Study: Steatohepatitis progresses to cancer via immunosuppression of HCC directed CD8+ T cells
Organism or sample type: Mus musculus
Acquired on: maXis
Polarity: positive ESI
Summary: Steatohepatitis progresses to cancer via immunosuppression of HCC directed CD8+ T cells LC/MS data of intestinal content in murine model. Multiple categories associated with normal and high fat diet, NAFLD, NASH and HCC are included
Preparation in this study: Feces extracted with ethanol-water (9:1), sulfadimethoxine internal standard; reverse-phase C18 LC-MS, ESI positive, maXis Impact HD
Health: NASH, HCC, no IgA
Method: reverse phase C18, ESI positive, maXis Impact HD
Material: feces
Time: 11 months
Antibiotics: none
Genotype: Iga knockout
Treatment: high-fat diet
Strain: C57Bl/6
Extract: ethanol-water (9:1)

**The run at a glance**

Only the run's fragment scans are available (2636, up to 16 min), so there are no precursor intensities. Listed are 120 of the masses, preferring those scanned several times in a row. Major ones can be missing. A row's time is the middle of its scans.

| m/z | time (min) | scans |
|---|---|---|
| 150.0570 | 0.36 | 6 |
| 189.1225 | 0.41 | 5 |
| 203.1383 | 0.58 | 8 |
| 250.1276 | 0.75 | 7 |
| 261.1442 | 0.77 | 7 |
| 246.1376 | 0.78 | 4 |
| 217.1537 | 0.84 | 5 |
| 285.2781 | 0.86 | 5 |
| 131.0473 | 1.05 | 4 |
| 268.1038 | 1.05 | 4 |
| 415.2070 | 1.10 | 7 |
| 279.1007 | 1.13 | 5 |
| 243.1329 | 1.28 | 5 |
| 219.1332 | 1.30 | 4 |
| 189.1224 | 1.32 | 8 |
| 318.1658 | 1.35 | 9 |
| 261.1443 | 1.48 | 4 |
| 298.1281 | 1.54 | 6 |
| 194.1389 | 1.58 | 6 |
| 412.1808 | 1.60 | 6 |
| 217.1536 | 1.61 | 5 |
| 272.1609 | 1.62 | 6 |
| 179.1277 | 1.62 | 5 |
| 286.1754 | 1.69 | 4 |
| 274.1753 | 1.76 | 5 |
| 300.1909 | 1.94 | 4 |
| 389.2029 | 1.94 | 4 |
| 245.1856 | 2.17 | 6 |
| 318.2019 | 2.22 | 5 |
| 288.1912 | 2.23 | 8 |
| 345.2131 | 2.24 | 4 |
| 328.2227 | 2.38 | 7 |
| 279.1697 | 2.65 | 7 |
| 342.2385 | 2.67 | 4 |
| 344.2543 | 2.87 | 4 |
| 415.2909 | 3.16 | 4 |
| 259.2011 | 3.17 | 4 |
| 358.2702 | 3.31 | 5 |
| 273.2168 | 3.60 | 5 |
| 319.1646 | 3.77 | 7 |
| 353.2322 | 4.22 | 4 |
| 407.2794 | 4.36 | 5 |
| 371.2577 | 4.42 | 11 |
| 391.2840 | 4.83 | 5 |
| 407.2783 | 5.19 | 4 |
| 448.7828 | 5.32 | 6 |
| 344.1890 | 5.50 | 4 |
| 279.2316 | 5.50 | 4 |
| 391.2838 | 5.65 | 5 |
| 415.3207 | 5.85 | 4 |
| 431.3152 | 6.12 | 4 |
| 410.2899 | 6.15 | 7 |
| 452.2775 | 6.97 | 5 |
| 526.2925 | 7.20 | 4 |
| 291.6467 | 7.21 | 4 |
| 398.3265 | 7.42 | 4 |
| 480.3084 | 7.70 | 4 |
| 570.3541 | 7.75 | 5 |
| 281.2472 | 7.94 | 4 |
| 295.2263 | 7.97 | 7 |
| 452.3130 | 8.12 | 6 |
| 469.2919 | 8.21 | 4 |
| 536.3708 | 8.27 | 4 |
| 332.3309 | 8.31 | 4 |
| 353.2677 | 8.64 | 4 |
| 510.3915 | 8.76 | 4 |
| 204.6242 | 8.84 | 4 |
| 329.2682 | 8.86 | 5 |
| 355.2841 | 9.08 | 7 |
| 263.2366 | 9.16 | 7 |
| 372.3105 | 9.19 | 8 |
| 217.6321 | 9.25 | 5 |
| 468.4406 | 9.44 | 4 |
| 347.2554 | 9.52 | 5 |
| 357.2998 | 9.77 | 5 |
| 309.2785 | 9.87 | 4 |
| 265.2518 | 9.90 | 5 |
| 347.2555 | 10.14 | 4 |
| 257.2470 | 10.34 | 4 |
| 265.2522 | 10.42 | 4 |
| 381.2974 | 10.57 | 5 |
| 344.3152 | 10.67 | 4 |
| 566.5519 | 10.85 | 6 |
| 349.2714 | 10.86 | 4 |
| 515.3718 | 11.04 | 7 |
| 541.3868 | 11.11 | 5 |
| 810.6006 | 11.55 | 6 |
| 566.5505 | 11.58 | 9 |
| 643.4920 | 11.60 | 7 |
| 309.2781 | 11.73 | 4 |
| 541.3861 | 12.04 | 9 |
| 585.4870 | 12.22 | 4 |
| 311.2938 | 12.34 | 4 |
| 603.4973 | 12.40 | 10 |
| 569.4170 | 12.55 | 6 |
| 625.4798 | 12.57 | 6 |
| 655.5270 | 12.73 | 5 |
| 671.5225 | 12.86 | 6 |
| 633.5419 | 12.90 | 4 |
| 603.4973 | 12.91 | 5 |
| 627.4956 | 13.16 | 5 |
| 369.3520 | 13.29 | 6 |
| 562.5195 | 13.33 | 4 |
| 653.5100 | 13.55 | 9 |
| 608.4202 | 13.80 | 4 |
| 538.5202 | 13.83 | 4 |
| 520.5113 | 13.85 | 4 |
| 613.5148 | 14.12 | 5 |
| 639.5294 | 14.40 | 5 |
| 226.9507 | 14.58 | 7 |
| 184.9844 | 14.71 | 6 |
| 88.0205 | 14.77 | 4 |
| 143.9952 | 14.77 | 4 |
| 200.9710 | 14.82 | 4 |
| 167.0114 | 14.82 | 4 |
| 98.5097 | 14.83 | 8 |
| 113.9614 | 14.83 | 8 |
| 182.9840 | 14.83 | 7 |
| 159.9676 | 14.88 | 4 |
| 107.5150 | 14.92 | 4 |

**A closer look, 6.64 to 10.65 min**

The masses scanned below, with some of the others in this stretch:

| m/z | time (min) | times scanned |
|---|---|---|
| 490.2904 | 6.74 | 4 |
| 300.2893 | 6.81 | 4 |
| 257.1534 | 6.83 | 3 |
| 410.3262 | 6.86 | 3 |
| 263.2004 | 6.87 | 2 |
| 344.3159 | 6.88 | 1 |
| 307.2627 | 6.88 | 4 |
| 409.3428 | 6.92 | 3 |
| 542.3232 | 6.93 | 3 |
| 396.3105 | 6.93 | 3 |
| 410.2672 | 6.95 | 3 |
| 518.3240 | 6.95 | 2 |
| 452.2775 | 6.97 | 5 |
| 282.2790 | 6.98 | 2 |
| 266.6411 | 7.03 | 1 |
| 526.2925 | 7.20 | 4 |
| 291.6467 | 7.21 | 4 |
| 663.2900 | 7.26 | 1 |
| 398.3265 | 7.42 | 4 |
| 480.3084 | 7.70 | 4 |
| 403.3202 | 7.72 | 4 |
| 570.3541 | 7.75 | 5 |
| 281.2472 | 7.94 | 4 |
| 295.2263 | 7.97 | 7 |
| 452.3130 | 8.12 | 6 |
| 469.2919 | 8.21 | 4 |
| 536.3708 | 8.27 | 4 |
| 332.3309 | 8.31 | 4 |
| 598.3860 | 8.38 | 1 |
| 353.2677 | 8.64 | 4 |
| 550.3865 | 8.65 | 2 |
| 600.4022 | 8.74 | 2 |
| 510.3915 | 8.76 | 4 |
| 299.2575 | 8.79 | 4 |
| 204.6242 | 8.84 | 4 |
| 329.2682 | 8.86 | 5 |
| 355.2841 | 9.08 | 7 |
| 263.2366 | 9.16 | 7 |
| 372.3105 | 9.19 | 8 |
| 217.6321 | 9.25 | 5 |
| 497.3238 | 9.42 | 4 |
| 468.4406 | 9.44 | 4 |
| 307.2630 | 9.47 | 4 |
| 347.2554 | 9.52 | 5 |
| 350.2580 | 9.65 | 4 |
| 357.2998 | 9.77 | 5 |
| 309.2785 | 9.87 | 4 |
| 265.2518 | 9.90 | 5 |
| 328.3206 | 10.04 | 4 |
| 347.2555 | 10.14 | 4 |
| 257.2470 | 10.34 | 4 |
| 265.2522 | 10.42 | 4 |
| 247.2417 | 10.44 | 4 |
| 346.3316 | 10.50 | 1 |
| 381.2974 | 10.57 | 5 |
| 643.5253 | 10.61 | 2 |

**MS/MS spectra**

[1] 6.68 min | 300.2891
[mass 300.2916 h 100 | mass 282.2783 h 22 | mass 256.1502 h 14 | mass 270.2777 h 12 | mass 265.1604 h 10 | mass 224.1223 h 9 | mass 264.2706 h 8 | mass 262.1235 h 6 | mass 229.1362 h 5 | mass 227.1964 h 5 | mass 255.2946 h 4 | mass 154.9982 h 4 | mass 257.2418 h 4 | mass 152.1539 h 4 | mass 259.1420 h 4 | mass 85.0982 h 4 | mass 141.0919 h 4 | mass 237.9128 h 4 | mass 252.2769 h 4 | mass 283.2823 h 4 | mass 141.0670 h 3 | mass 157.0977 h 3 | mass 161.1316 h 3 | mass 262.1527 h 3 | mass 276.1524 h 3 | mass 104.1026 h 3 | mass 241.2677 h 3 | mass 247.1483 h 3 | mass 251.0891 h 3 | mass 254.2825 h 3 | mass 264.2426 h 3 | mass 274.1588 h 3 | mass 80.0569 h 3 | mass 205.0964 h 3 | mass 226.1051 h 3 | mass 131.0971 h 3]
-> Precursor loses H2O to 282.2783, CH2O to 270.2777, CH2O2 to 254.2825. Formula: undetermined. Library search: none.

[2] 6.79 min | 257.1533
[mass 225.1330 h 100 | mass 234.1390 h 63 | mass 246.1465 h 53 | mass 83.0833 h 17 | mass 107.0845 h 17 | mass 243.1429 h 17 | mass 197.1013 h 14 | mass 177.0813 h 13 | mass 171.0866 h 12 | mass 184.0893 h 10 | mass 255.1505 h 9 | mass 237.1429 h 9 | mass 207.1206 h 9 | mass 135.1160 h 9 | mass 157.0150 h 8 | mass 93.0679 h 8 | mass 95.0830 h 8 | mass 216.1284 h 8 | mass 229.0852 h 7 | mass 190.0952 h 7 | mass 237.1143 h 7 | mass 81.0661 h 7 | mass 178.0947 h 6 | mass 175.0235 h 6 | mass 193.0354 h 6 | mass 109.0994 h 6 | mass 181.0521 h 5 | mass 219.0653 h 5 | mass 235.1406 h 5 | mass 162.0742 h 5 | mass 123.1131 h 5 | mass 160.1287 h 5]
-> Low-mass fragments fit 135.1160 C10H15+, 107.0845 C8H11+. Formula: undetermined. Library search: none.

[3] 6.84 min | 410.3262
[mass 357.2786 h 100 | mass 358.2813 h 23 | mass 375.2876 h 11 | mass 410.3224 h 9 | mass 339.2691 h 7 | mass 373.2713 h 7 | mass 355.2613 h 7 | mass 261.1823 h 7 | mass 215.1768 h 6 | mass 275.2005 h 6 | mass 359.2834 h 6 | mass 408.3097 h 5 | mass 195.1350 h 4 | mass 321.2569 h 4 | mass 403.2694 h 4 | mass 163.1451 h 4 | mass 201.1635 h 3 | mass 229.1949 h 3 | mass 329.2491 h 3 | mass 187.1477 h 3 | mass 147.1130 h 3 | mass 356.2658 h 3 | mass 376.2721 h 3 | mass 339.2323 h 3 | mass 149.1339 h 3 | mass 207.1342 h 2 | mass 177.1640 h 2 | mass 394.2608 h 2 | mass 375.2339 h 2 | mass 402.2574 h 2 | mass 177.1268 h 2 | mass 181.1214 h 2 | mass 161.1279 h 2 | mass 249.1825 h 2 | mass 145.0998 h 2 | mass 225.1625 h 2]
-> Likely ChenoDeoxyCholic acid, CC(CCC(=O)O)C1CCC2C3C(O)CC4CC(O)CCC4(C)C3CCC12C or a close isomer (C24H40O4, [M+NH4]+). Class: Steroids and steroid derivatives. A better scan would help confirm this.
Assigned peaks: m/z 357.2786 C24H37O2+ (loss of 2 H2O + NH3) | m/z 375.2876 C24H39O3+ (loss of H2O + NH3) | m/z 410.3224 C24H44NO4+ precursor

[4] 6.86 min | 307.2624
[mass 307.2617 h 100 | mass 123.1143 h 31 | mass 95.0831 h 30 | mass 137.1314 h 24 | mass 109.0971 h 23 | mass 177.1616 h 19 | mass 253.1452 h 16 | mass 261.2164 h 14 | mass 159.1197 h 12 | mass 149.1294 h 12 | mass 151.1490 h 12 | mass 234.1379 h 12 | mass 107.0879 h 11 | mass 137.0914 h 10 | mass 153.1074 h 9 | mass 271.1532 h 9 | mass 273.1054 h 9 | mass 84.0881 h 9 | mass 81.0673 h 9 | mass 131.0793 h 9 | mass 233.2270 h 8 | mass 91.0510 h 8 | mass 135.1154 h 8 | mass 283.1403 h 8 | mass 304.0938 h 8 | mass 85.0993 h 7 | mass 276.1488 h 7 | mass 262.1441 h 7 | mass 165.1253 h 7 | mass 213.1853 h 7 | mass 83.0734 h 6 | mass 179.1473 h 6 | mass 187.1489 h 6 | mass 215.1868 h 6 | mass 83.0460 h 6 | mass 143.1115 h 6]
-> Ion formula C20H35O2+; adduct and structure open. Much of the strong signal is not assigned to this ion.

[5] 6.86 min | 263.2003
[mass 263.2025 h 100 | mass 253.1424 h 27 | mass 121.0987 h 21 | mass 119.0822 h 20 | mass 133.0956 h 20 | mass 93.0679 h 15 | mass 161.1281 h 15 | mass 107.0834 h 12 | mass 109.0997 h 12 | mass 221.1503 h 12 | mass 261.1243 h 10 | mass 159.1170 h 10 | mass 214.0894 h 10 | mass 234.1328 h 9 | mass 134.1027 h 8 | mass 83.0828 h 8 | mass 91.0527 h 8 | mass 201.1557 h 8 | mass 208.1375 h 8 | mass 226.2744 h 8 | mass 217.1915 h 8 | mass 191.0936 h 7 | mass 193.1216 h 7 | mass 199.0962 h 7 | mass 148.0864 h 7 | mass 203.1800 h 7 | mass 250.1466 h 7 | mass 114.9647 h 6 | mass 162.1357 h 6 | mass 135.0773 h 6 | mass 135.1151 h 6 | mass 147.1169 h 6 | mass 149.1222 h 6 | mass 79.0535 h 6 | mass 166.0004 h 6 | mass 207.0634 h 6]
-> Low-mass fragments fit 159.1170 C12H15+, 147.1169 C11H15+, 79.0535 C6H7+. Formula: undetermined. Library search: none.

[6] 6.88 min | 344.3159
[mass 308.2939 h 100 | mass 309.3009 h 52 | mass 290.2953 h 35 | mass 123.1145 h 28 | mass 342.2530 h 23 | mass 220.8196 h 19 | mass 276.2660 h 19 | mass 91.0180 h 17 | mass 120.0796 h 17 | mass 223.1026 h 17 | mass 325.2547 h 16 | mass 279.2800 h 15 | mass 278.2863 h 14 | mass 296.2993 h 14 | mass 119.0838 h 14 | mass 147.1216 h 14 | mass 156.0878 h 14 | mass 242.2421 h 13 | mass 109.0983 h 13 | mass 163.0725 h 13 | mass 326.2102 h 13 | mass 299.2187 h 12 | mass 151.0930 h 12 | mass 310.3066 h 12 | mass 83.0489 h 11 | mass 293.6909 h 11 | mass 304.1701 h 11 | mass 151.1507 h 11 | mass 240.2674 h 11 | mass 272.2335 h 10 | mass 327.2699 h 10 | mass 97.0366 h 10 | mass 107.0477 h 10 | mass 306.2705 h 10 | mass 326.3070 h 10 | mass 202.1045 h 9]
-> Tentatively the lipid Cer 20:0;O2 (C20H41NO3, [M+H]+). Much of the strong signal is not assigned to this ion.

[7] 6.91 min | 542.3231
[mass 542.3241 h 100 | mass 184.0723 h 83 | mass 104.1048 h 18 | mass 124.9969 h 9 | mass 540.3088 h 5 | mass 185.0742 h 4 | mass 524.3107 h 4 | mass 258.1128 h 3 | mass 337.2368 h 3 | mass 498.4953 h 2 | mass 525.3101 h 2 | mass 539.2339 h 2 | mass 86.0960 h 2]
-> Probably LPC 20:5, C28H48NO7P, as [M+H]+.
Assigned peaks: m/z 184.0723 C5H15NO4P+ | m/z 524.3107 C28H47NO6P+ (loss of H2O) | m/z 542.3241 C28H49NO7P+ precursor

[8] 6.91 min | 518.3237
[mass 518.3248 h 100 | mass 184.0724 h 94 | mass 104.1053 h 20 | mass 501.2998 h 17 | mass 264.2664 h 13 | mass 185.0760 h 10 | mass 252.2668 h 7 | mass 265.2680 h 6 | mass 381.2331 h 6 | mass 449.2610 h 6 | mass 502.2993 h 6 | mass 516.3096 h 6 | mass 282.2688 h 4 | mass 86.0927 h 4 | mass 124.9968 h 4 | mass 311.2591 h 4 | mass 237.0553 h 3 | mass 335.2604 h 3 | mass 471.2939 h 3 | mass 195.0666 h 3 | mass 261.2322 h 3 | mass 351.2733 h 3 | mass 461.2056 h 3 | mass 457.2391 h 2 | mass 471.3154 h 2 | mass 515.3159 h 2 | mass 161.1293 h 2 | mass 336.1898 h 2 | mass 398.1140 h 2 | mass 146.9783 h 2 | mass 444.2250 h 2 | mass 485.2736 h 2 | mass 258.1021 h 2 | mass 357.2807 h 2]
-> Tentatively the lipid LPC 18:3 (C26H48NO7P, [M+H]+). A better scan would help confirm this.
Assigned peaks: m/z 184.0724 C5H15NO4P+ | m/z 252.2668 C17H34N+ | m/z 264.2664 C18H34N+ | m/z 518.3248 C26H49NO7P+ precursor

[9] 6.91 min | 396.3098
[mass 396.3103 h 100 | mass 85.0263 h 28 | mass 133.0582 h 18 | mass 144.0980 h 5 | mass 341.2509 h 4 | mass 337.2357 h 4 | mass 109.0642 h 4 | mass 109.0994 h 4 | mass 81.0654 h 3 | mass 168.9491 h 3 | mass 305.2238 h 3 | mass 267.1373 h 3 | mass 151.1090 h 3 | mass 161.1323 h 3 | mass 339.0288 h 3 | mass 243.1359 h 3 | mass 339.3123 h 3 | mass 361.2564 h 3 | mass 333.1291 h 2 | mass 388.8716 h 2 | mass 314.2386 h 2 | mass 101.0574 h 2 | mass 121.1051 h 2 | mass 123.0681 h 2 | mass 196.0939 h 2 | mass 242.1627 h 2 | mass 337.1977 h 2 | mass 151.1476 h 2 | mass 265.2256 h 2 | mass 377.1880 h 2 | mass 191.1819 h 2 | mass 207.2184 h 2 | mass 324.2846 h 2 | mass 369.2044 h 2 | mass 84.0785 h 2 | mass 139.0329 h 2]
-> Tentative composition C23H42NO4+.

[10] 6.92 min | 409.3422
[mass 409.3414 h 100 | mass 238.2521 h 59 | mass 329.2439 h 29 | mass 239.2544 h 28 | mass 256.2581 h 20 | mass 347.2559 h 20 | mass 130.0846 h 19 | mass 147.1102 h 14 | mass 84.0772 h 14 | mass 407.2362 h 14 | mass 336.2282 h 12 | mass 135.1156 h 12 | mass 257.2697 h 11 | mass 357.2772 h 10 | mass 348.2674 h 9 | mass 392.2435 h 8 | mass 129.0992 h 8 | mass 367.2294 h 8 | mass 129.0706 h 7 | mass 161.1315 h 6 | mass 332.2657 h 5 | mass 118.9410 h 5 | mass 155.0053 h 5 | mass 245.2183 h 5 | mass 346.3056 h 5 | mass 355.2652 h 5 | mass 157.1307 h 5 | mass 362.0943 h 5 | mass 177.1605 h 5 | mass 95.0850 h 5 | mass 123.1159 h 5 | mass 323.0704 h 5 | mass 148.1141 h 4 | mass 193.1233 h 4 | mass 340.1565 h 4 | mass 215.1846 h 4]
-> Tentatively the lipid FA 18:2 amide of lysine (C24H44N2O3, [M+H]+).

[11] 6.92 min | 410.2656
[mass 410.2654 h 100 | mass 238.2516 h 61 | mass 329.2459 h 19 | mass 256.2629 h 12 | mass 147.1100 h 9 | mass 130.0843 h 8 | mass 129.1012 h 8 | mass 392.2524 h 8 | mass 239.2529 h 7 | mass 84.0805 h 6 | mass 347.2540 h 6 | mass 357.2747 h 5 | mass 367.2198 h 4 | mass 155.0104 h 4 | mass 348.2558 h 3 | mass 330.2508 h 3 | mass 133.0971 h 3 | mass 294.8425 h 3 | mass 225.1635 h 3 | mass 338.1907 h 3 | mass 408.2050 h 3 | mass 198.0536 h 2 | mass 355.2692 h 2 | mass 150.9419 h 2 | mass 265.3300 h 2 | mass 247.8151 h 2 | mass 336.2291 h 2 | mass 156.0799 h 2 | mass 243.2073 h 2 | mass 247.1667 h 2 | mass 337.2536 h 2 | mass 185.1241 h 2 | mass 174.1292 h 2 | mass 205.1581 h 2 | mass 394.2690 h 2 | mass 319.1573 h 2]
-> Probably LPE O-14:1, C19H40NO6P, as [M+H]+.
Assigned peaks: m/z 84.0805 C5H10N+ | m/z 155.0104 C3H8O5P+ | m/z 225.1635 C17H21+ | m/z 238.2516 C16H32N+ | m/z 256.2629 C16H34NO+ | m/z 392.2524 C19H39NO5P+ (loss of H2O) | m/z 410.2654 C19H41NO6P+ precursor

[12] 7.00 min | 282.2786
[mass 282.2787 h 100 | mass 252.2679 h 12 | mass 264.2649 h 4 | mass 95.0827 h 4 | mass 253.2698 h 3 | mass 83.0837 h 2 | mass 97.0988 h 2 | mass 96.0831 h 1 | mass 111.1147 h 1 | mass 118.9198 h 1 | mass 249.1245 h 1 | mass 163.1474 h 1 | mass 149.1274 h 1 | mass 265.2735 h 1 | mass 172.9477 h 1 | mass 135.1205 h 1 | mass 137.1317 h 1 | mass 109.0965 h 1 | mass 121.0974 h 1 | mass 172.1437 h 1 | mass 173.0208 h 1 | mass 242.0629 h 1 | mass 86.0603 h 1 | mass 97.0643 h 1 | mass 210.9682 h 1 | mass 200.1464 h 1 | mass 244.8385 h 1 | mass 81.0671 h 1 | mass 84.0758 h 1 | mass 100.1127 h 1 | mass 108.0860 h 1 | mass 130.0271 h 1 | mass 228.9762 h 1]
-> Ion formula C18H36NO+; adduct and structure open.

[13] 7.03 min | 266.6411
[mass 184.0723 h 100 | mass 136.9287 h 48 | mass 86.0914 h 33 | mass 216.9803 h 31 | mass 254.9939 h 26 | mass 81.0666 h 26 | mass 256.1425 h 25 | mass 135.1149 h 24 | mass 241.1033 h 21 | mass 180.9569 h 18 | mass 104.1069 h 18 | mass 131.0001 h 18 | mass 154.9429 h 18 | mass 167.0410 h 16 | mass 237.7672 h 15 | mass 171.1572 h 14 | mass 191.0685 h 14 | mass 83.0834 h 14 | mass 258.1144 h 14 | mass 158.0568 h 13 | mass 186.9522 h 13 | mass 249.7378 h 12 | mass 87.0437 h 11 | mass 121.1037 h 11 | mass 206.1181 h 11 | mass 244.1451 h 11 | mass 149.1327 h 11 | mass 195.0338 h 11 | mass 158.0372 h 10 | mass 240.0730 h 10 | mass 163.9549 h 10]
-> Formula: undetermined. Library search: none.

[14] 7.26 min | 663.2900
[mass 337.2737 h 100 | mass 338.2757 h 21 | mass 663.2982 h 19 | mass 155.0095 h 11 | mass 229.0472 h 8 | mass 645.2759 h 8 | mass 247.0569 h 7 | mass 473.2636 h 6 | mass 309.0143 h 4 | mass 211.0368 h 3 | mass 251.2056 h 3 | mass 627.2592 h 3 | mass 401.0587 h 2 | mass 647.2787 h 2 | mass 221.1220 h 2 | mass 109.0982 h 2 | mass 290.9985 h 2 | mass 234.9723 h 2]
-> Best formula C34H41F3N2O8 as [M+H]+; not identified further.
Assigned peaks: m/z 645.2759 C34H40F3N2O7+ (loss of H2O)

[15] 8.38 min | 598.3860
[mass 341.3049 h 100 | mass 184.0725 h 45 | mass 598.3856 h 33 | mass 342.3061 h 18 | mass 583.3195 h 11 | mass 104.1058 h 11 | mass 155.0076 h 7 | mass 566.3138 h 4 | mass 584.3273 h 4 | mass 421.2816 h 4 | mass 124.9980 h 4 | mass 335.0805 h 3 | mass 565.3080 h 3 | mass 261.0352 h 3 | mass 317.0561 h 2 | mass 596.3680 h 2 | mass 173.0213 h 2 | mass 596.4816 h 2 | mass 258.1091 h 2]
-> lysophosphatidylcholine; LPC 24:5; C32H56NO7P; [M+H]+.
Assigned peaks: m/z 104.1058 C5H14NO+ | m/z 184.0725 C5H15NO4P+ | m/z 341.3049 C21H41O3+ | m/z 598.3856 C32H57NO7P+ precursor

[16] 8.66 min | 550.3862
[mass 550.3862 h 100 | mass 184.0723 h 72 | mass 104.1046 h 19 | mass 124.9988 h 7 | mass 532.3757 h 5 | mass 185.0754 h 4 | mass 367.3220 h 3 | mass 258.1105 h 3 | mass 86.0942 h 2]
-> Lipid LPC 20:1 (C28H56NO7P, [M+H]+); chains and positions are not fixed.
Assigned peaks: m/z 124.9988 C2H6O4P+ | m/z 184.0723 C5H15NO4P+ | m/z 532.3757 C28H55NO6P+ (loss of H2O) | m/z 550.3862 C28H57NO7P+ precursor

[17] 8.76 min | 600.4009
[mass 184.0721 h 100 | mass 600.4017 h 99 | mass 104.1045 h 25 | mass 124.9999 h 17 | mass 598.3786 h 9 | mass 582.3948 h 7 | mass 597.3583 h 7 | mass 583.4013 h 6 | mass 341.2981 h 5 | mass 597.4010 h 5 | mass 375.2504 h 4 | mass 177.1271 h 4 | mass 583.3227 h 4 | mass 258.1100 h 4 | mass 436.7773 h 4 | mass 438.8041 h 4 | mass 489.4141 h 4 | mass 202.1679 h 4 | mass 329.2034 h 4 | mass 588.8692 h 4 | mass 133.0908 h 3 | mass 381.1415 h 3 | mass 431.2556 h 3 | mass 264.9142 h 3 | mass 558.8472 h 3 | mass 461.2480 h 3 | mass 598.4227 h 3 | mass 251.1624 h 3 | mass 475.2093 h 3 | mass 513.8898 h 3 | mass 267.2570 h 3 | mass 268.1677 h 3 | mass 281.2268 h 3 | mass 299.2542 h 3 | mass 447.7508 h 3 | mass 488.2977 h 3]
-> Ion C32H59NO7P+, likely [M+H]+ of C32H58NO7P; structure open. Class: Glycerophospholipids.
Assigned peaks: m/z 124.9999 C2H6O4P+ | m/z 184.0721 C5H15NO4P+ | m/z 375.2504 C23H35O4+ | m/z 600.4017 C32H59NO7P+ precursor

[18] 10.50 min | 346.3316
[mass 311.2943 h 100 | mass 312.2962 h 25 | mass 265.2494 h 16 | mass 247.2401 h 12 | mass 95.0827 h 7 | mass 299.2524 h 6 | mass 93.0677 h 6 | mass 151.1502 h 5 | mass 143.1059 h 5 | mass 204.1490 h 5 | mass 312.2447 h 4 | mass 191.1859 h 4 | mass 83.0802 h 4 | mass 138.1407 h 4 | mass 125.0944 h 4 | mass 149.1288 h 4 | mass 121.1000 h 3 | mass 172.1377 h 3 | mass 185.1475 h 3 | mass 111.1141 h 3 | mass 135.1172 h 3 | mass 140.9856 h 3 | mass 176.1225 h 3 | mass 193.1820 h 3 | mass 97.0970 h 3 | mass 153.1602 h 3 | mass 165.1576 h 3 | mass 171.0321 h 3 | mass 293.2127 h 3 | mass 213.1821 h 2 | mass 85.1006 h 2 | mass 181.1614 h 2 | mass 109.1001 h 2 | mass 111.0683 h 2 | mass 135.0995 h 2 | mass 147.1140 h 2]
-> Tentative composition C20H44NO3+. This ion alone may not settle the call.
Assigned peaks: m/z 143.1059 C8H15O2+ | m/z 247.2401 C18H31+ | m/z 311.2943 C20H39O2+ (loss of H2O + NH3)

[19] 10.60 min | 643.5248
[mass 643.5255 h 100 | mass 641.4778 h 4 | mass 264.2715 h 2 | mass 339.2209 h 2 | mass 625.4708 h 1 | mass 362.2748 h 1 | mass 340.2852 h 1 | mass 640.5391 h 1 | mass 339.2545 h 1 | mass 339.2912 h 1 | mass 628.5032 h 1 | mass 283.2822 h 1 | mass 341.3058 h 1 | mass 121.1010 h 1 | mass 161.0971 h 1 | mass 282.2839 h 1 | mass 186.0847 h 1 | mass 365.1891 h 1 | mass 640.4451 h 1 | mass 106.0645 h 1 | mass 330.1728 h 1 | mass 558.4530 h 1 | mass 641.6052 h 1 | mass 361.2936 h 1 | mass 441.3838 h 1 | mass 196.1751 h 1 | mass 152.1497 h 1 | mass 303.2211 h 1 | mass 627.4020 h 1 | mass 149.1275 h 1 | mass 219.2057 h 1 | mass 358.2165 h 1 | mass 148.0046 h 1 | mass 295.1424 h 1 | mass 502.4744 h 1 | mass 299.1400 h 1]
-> Low-mass fragments fit 149.1275 C6H17N2O2+, 121.1010 C9H13+, 106.0645 C7H8N+. Formula: undetermined. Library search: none.

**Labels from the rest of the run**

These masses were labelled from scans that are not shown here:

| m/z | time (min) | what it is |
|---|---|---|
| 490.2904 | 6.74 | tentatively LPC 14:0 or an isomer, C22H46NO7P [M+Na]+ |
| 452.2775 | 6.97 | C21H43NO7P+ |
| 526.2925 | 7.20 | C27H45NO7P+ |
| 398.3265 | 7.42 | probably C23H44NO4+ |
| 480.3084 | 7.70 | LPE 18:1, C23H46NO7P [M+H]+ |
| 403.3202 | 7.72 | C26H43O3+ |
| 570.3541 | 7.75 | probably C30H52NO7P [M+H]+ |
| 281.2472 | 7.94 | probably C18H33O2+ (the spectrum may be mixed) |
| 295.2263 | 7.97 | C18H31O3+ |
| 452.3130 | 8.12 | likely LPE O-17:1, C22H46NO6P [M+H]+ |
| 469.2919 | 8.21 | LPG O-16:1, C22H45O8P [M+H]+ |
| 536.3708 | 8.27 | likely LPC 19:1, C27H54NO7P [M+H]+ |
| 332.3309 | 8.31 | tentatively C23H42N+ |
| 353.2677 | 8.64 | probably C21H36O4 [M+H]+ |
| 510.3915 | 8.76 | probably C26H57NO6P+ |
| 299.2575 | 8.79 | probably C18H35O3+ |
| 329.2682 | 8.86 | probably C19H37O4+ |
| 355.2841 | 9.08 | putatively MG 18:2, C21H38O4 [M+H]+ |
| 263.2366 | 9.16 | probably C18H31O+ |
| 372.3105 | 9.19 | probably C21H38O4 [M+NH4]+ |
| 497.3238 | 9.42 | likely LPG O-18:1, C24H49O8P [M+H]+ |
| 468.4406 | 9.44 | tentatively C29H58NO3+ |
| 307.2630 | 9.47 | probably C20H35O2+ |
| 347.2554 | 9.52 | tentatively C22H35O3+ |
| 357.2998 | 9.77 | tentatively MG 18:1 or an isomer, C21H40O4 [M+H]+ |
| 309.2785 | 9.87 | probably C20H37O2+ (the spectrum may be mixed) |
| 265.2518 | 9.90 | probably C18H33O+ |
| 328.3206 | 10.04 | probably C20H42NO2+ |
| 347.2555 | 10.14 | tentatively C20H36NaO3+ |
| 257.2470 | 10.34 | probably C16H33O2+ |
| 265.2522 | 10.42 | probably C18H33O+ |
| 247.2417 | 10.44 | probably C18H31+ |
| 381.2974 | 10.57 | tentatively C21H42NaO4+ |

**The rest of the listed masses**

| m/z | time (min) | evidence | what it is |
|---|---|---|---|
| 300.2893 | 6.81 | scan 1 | unlabelled |
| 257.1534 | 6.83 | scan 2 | unlabelled |
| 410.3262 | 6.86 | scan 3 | likely ChenoDeoxyCholic acid or an isomer, C24H40O4 [M+NH4]+ |
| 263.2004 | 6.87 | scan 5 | unlabelled |
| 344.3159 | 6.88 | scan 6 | tentatively Cer 20:0;O2, C20H41NO3 [M+H]+ (the spectrum may be mixed) |
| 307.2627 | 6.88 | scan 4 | probably C20H35O2+ (the spectrum may be mixed) |
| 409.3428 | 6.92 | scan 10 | tentatively FA 18:2 amide of lysine, C24H44N2O3 [M+H]+ |
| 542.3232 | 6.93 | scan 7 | likely LPC 20:5, C28H48NO7P [M+H]+ |
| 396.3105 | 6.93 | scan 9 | tentatively C23H42NO4+ |
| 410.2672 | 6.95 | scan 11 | likely LPE O-14:1, C19H40NO6P [M+H]+ |
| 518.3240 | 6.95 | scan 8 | tentatively LPC 18:3, C26H48NO7P [M+H]+ |
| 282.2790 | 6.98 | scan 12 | probably C18H36NO+ |
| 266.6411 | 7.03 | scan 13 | unlabelled |
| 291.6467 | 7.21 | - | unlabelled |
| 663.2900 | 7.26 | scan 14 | probably C34H41F3N2O8 [M+H]+ |
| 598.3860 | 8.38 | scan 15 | LPC 24:5, C32H56NO7P [M+H]+ |
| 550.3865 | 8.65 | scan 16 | LPC 20:1, C28H56NO7P [M+H]+ |
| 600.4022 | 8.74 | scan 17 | probably C32H58NO7P [M+H]+ |
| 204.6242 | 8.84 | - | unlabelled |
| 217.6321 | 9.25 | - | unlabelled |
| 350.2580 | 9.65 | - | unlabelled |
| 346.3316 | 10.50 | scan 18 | tentatively C20H44NO3+ |
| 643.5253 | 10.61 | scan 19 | unlabelled |